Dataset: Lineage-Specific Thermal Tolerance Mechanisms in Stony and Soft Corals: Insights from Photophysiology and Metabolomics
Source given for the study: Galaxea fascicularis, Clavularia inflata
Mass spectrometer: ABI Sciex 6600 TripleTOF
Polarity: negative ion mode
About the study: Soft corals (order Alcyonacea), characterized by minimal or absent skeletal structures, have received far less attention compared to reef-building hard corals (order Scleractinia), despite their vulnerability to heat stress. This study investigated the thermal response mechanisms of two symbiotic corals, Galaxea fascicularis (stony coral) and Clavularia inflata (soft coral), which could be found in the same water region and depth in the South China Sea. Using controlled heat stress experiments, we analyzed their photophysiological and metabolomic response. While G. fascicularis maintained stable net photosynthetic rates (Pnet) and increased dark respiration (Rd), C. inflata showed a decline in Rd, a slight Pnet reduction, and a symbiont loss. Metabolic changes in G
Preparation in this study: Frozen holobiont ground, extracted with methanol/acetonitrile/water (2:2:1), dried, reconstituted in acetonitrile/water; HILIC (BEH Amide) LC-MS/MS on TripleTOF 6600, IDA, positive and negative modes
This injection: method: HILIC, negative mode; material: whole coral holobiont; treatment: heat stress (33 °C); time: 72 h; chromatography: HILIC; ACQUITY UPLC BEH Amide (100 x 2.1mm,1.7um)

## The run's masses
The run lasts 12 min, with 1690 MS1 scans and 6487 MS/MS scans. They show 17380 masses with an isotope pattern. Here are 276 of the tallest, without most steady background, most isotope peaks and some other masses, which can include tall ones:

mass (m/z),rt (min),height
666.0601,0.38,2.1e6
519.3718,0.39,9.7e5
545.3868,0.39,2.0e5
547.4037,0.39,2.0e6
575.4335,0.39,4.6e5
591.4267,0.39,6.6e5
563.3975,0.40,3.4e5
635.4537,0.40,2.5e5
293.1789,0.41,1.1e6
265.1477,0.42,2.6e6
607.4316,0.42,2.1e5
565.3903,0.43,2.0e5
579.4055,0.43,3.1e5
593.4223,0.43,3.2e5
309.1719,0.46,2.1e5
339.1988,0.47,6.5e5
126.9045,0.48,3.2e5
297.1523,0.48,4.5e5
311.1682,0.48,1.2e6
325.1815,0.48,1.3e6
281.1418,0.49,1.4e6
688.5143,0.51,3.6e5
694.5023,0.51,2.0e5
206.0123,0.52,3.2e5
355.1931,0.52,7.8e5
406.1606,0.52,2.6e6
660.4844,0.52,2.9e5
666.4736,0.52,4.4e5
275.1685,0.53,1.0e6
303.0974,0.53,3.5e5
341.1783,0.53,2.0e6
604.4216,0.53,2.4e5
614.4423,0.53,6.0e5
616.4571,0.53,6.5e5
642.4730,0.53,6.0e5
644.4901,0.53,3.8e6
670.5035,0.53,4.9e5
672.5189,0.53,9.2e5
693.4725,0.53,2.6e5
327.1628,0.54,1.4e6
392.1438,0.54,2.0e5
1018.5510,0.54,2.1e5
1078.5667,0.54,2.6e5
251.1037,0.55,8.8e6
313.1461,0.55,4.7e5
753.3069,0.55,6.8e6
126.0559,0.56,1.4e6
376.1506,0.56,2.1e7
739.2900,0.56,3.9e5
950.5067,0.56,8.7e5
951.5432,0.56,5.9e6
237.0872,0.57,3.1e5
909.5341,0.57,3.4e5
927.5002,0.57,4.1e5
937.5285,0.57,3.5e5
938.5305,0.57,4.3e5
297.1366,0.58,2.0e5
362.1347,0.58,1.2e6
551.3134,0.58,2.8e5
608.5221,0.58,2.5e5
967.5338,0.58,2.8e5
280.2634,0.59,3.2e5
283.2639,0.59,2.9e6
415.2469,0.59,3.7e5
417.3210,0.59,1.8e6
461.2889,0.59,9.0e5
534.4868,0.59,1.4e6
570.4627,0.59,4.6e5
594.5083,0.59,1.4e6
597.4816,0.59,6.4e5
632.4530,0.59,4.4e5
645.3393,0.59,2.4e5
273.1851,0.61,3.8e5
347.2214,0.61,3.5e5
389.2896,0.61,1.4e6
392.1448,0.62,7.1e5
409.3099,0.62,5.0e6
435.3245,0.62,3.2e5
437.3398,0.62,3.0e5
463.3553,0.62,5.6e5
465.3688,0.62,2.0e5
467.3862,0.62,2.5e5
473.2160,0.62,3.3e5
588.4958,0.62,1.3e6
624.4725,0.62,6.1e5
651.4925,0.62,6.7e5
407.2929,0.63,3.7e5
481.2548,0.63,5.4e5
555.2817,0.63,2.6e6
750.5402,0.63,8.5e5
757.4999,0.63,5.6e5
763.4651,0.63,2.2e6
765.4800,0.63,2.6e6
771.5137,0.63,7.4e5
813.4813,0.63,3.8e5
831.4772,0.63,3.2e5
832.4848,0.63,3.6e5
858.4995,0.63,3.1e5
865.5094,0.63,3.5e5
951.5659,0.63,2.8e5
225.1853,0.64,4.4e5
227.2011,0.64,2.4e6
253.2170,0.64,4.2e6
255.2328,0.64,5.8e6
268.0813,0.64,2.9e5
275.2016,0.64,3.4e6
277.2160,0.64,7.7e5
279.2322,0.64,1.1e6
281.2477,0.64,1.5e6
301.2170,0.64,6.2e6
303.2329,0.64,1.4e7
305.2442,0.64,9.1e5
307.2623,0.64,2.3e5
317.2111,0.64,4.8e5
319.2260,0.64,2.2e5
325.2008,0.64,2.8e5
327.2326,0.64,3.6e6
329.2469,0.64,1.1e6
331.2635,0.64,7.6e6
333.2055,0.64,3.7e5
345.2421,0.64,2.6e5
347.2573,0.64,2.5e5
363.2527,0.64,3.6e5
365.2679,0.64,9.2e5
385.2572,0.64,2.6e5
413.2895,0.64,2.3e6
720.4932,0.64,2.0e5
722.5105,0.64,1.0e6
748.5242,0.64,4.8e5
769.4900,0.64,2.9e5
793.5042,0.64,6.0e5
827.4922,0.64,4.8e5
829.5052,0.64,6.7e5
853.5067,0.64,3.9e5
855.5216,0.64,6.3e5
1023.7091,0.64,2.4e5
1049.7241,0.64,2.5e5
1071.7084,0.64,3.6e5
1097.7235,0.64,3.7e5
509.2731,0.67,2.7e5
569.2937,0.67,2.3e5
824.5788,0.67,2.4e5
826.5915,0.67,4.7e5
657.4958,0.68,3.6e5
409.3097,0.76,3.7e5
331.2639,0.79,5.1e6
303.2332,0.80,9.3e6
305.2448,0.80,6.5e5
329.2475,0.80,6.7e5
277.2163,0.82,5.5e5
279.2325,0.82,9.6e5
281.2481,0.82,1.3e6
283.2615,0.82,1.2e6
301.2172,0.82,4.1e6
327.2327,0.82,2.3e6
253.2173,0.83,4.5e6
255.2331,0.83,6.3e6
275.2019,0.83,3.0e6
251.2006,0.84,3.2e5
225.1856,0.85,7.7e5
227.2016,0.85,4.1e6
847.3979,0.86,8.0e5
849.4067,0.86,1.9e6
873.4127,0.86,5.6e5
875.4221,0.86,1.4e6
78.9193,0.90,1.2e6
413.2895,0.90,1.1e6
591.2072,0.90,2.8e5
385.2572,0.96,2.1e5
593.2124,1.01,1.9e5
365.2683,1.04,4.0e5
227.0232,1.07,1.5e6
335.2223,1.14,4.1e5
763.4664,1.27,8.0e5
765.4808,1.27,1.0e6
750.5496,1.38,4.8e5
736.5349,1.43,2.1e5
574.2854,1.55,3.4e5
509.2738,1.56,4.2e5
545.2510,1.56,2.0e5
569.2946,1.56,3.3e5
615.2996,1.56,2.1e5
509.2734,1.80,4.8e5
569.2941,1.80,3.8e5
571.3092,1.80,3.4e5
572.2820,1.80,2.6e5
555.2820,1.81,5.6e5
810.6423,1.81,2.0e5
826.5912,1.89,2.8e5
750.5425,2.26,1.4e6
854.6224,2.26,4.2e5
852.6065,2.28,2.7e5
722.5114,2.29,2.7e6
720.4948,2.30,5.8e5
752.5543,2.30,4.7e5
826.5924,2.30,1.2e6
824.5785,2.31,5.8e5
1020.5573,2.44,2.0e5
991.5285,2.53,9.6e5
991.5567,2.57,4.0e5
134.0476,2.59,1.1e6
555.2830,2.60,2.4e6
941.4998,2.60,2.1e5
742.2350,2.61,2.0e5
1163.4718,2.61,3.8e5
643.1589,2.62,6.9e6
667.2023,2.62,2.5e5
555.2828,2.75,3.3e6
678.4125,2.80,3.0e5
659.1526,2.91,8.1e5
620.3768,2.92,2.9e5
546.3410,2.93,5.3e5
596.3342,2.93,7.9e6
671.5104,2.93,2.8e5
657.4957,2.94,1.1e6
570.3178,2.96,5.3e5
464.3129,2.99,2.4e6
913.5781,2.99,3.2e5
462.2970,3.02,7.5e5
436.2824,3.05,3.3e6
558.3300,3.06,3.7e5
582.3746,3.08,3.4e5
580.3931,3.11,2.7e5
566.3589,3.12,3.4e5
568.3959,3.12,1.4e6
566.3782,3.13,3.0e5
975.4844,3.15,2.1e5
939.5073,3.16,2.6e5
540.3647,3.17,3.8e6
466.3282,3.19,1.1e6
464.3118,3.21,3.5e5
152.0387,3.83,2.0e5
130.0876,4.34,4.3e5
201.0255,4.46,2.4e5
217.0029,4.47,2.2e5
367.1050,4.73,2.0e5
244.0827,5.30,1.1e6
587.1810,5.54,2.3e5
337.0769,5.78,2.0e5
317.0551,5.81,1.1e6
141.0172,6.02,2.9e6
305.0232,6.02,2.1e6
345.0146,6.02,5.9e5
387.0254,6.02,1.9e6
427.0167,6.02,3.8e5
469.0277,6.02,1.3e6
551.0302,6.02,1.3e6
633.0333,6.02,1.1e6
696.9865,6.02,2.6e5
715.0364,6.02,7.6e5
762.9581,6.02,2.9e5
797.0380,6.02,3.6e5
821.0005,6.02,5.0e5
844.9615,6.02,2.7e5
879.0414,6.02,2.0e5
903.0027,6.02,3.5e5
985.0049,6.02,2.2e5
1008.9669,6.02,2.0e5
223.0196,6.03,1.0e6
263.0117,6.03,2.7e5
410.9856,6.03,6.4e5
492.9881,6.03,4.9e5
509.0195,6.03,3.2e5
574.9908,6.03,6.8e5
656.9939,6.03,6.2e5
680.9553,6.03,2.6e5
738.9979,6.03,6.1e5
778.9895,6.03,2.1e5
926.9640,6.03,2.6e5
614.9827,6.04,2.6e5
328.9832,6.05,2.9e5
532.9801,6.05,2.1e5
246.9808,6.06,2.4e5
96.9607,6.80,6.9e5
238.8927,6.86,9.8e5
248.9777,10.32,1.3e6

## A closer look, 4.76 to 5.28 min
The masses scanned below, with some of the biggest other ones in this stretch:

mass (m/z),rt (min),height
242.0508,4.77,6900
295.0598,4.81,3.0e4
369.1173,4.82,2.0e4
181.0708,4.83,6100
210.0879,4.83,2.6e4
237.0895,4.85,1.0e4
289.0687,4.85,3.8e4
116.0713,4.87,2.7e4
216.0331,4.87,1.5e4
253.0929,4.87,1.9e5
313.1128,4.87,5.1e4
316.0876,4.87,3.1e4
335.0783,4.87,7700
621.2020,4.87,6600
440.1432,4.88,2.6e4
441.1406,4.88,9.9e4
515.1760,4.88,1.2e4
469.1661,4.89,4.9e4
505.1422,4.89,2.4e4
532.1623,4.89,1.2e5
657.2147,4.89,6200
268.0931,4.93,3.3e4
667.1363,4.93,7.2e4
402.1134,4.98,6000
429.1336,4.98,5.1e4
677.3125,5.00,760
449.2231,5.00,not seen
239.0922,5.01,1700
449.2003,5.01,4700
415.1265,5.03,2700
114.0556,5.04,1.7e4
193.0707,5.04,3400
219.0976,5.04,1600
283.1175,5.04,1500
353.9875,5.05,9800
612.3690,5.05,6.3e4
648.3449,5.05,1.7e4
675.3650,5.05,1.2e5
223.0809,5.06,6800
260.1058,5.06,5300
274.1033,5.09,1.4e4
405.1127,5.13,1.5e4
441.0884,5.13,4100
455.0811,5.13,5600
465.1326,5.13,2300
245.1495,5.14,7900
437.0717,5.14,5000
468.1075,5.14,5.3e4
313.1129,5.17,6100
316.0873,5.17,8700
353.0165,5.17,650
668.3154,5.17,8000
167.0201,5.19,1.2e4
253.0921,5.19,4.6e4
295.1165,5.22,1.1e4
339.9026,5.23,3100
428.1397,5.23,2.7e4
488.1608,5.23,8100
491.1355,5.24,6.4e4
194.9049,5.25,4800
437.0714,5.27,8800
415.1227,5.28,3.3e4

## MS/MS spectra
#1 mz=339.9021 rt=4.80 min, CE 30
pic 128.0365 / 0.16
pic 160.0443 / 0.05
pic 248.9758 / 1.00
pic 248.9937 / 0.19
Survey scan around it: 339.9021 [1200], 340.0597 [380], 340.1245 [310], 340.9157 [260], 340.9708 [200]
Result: Reads as inorganic or metal-containing ion. This scan alone may not settle the call. Confidence 0.76.

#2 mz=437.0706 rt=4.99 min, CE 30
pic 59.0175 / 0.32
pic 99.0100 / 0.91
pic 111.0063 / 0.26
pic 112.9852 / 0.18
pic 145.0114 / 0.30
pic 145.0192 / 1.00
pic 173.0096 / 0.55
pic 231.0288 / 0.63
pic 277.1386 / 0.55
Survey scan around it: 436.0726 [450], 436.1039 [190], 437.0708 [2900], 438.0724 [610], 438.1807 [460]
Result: Ion formula probably C18H12F7N2O3-. This scan alone may not settle the call. Confidence 0.81.
Peaks:
99.0100 = C4H3O3-
112.9852 = C2F3O2-
231.0288 = C10H6F3O3-

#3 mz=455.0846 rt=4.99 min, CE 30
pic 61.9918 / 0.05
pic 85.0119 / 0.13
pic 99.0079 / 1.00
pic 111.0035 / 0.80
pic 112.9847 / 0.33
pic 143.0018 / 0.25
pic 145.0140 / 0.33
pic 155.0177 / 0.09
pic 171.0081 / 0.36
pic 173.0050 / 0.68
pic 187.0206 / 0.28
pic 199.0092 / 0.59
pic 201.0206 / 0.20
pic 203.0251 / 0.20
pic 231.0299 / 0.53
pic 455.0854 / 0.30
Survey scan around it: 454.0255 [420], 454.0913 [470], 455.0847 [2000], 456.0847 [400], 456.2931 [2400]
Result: Ion formula probably C18H14F7N2O4-. Another ion of the same compound would help confirm this. Confidence 0.64.
Peaks:
85.0119 = CH3F2O2-
112.9847 = C2F3O2-
455.0854 = C18H14F7N2O4- precursor

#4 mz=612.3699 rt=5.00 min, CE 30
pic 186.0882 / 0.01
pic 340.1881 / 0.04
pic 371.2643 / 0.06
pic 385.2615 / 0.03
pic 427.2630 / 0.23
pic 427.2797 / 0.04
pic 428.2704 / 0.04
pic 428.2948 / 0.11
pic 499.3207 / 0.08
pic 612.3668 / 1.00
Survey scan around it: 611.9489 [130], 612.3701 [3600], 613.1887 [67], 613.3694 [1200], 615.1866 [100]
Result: Tentative formulas, best first: C32H55NO8P- 0.26. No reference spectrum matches.

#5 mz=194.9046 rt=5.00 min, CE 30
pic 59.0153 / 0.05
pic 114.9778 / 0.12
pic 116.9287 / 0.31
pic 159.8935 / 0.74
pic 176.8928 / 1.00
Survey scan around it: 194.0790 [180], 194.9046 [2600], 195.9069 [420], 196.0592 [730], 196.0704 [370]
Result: Reads as inorganic or metal-containing ion. Confidence 0.80.

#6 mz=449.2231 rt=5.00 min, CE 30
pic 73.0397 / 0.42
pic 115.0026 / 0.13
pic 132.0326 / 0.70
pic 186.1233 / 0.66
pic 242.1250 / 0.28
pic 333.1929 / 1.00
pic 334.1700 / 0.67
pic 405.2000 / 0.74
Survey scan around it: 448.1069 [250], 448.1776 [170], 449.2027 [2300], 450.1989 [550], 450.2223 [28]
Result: Small ions: 115.0026 C4H3O4-, 73.0397 C2H5N2O-. Formula: undetermined. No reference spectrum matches.

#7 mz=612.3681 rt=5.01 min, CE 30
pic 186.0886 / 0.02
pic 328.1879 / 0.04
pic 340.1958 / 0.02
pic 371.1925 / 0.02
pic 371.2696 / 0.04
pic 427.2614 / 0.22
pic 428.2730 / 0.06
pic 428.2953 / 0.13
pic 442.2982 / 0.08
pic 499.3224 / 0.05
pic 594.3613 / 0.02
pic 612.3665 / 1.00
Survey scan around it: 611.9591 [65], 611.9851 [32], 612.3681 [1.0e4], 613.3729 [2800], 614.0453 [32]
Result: Precursor loses H2O to 594.3613. Tentative formulas, best first: C32H55NO8P- 0.44; C32H54NO10- 0.31; C39H50NO5- 0.20. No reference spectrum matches.

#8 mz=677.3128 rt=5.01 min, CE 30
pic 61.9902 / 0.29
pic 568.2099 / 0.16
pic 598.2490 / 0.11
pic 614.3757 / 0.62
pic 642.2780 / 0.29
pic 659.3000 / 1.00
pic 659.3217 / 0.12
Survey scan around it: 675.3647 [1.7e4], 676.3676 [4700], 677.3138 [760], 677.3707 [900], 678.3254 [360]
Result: Precursor loses H2O to 659.3000. Formula: undetermined. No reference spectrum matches. The spectrum may be mixed.

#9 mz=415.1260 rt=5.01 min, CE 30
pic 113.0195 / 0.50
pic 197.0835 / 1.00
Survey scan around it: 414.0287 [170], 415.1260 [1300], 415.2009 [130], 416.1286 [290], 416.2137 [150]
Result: Ion formula probably C18H23O11-. Another ion of the same compound would help confirm this. Confidence 0.76.
Peaks:
197.0835 = C10H13O4-

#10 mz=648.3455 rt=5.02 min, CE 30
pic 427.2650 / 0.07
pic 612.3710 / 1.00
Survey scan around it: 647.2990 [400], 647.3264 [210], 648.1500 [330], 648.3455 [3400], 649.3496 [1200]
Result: Precursor loses HCl to 612.3710. Tentative formulas, best first: C32H55ClNO10- 0.14. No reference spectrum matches.

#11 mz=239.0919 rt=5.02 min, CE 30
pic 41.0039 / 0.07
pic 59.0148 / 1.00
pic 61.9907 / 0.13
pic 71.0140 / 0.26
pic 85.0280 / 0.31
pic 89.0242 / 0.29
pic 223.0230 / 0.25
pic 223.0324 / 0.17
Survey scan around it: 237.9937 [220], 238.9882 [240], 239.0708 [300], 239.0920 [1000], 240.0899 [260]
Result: Ion formula probably C12H15O5-. This scan alone may not settle the call. Confidence 0.81.
Peaks:
41.0039 = C2HO- (loss of C10H14O4)
59.0148 = C2H3O2- (loss of C10H12O3)
71.0140 = C3H3O2- (loss of C9H12O3)
85.0280 = C4H5O2- (loss of C8H10O3)
89.0242 = C3H5O3- (loss of C9H10O2)

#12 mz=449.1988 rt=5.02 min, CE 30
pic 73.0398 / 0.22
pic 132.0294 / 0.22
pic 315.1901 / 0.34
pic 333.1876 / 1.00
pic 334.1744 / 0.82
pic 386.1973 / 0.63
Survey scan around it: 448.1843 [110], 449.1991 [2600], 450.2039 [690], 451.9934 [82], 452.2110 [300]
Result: Ion C21H29N4O7-, likely [M-H]- of C21H30N4O7; structure open. Confidence 0.91. Likely class: Polypeptides. This scan alone may not settle the call.
Peaks:
73.0398 = C2H5N2O-
132.0294 = C4H6NO4-
334.1744 = C17H24N3O4- (loss of C4H5NO3)

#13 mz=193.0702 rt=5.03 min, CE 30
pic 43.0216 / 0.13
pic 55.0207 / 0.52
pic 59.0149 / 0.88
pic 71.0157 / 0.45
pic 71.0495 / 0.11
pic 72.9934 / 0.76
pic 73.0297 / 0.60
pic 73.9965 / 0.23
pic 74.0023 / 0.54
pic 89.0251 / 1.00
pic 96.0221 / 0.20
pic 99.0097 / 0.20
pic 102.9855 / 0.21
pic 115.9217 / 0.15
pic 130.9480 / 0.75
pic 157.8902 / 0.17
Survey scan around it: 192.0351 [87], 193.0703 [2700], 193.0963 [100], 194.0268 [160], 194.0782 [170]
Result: Ion formula probably C7H13O6-. This scan alone may not settle the call. Confidence 0.73.
Peaks:
55.0207 = C3H3O- (loss of C4H10O5)
59.0149 = C2H3O2- (loss of C5H10O4)
71.0495 = C4H7O- (loss of C3H6O5)
72.9934 = C2HO3- (loss of C5H12O3)
73.0297 = C3H5O2- (loss of C4H8O4)
89.0251 = C3H5O3- (loss of C4H8O3)
99.0097 = C4H3O3-
Chance of each structure for C7H14O6 [M-H]-:
3-O-Methyl-d-glucose, COC(C(O)C=O)C(O)C(O)CO, p=0.20
something else, p=0.80

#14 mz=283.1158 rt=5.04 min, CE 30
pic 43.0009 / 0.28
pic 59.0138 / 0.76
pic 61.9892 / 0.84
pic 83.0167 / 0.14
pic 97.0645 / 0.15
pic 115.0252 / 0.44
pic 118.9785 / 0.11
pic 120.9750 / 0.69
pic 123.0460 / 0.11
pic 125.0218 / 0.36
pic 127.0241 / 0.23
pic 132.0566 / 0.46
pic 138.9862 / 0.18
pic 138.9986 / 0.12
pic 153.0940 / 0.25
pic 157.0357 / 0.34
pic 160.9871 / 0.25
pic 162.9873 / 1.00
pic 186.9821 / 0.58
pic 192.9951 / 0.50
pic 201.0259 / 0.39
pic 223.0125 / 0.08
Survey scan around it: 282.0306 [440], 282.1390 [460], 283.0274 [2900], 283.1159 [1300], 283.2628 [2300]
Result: Ion formula probably C14H19O6-. This scan alone may not settle the call. Much of the strong signal is not assigned to this ion. The spectrum may be mixed.

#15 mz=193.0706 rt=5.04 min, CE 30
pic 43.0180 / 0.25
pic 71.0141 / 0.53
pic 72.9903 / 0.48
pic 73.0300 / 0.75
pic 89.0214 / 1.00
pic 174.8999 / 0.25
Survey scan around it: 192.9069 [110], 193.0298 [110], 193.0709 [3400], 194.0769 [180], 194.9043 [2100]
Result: Ion formula probably C7H13O6-. Much of the strong signal is not assigned to this ion.

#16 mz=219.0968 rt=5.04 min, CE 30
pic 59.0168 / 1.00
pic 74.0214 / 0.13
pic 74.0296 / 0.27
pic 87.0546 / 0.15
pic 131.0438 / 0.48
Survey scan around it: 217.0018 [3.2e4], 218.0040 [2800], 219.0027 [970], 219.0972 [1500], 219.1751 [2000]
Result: Ion formula probably C8H15N2O5-. Another ion of the same compound would help confirm this. The spectrum may be mixed.

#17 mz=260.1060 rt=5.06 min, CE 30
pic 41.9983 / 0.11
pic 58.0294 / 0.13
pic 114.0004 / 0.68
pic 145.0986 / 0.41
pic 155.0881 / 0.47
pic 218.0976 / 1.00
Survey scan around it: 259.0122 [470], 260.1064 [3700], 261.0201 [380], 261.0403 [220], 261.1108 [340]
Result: Precursor loses C2H2O to 218.0976. Tentative formulas, best first: C10H18N3O3S- 0.88. If right, neutral C10H19N3O3S, [M-H]-. If C10H18N3O3S-: assigned ions: 218.0976 C8H16N3O2S-, 155.0881 C9H15S-, 145.0986 C6H13N2O2-, 114.0004 C4H4NOS-, 58.0294 C2H4NO-, 41.9983 CNO-. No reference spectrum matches.

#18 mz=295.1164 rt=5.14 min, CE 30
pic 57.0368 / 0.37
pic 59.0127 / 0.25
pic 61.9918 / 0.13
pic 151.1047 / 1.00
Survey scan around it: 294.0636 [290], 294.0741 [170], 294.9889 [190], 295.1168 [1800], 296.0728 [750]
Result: Ion formula probably C15H19O6-. This scan alone may not settle the call. Much of the strong signal is not assigned to this ion.

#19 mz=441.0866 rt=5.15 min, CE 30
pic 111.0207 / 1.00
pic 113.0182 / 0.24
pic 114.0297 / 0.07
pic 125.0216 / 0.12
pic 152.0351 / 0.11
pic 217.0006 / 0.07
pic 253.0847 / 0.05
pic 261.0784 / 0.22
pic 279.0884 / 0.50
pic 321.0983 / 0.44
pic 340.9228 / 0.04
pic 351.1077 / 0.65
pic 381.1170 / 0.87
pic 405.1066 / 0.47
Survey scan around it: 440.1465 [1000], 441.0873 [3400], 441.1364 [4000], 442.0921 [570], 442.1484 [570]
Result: Tentative formulas, best first: C20H17N4O6S- 0.09. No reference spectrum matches. The spectrum may be mixed.

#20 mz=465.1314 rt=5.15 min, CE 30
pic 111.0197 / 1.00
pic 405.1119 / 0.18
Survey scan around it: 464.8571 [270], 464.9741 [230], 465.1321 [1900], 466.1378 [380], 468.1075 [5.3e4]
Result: Precursor loses C2H4O2 to 405.1119. Tentative formulas, best first: C22H26O9P- 0.51; C21H25N2O8S- 0.10. If right, neutral C22H27O9P, [M-H]-. If C22H26O9P-: peaks explained: 405.1119 C20H22O7P-, 111.0197 C2H8O3P-. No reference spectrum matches.

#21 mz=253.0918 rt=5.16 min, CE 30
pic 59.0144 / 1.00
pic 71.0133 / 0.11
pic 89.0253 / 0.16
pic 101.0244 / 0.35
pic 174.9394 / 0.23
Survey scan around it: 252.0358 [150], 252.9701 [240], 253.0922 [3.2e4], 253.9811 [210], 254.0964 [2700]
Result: Ion C9H17O8-, likely [M-H]- of C9H18O8; structure open. Confidence 0.71.
Peaks:
59.0144 = C2H3O2- (loss of C7H14O6)
71.0133 = C3H3O2- (loss of C6H14O6)
89.0253 = C3H5O3- (loss of C6H12O5)
101.0244 = C4H5O3- (loss of C5H12O5)
Chance of each structure:
2-(alpha-galactosyl)glycerol, OCC(CO)OC1OC(CO)C(O)C(O)C1O as [M-H]-, p=0.25
OCC(O)COC1OC(CO)C(O)C(O)C1O as [M-H]-, p=0.16
Eleutheroside C, CCOC1OC(CO)C(O)C(O)C1O as [M+HCOO]-, p=0.03
something else, p=0.56

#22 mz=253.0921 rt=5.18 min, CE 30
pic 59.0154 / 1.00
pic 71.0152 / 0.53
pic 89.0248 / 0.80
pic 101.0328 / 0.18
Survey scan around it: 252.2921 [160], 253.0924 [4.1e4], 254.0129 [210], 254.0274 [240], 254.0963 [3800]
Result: The ion is C9H17O8-. This scan alone may not settle the call. Confidence 0.96.
Peaks:
59.0154 = C2H3O2- (loss of C7H14O6)
71.0152 = C3H3O2- (loss of C6H14O6)
89.0248 = C3H5O3- (loss of C6H12O5)
Chance of each structure:
2-(alpha-galactosyl)glycerol, OCC(CO)OC1OC(CO)C(O)C(O)C1O as [M-H]-, p=0.22
OCC(O)COC1OC(CO)C(O)C(O)C1O as [M-H]-, p=0.15
Eleutheroside C, CCOC1OC(CO)C(O)C(O)C1O as [M+HCOO]-, p=0.03
something else, p=0.60

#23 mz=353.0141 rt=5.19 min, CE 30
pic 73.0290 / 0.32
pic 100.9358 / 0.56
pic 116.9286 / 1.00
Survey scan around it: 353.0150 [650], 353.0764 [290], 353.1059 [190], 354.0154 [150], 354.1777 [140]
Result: The ion is C10H13N2O8S2-. This scan alone may not settle the call. Much of the strong signal is not assigned to this ion.

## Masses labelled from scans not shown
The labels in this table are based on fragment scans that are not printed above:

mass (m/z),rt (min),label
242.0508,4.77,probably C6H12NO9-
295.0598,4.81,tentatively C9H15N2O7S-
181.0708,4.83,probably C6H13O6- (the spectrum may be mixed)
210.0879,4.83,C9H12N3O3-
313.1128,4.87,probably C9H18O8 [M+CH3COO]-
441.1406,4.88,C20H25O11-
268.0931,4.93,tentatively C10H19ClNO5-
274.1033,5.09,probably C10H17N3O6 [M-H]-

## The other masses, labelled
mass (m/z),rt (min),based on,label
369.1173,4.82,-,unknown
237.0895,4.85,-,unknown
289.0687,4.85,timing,probably [M+Cl]- of the molecule that gives 313.1128 (C9H18O8)
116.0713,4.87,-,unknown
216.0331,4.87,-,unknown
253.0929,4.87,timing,probably [M-H]- of the molecule that gives 313.1128 (C9H18O8)
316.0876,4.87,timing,probably [M+NO3]- of the molecule that gives 313.1128 (C9H18O8)
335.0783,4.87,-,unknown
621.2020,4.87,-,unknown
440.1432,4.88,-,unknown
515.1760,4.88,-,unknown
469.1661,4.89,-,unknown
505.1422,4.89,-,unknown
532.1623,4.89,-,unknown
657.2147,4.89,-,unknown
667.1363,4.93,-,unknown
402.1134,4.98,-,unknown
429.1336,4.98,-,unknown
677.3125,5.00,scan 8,unknown
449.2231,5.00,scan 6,unknown
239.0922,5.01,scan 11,tentatively C12H15O5-
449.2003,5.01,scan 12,probably C21H30N4O7 [M-H]-
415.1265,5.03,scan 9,tentatively C18H23O11-
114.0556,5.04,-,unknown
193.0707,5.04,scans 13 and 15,tentatively C7H13O6-
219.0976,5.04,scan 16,tentatively C8H15N2O5- (the spectrum may be mixed)
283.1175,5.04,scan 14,tentatively C14H19O6- (the spectrum may be mixed)
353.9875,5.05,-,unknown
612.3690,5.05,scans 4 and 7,unknown
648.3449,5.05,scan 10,unknown
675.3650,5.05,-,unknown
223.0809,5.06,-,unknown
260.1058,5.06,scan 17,unknown
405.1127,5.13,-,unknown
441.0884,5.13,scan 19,unknown
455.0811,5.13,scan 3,tentatively C18H14F7N2O4-
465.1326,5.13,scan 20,unknown
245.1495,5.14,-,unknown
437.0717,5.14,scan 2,tentatively C18H12F7N2O3-
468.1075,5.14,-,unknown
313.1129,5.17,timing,probably [M+CH3COO]- of the molecule that gives 253.0921 (C9H18O8)
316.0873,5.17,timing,probably [M+NO3]- of the molecule that gives 253.0921 (C9H18O8)
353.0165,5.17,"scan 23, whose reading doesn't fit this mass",unknown
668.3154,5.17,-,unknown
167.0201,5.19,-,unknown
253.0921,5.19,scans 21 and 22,probably C9H18O8 [M-H]-
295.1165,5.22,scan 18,tentatively C15H19O6- (the spectrum may be mixed)
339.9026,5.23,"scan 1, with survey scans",probably an isotope peak of 337.9039
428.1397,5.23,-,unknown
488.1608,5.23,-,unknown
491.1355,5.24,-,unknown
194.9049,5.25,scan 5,probably an inorganic or metal-containing ion
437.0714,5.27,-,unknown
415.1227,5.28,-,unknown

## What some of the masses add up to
- At 4.87 min, 4 masses probably come from one molecule, C9H18O8: 313.1128 [M+CH3COO]-, 253.0929 [M-H]-, 289.0687 [M+Cl]- and 316.0876 [M+NO3]-.
- At 5.19 min, 3 masses probably come from one molecule, C9H18O8: 253.0921 [M-H]-, 313.1129 [M+CH3COO]- and 316.0873 [M+NO3]-.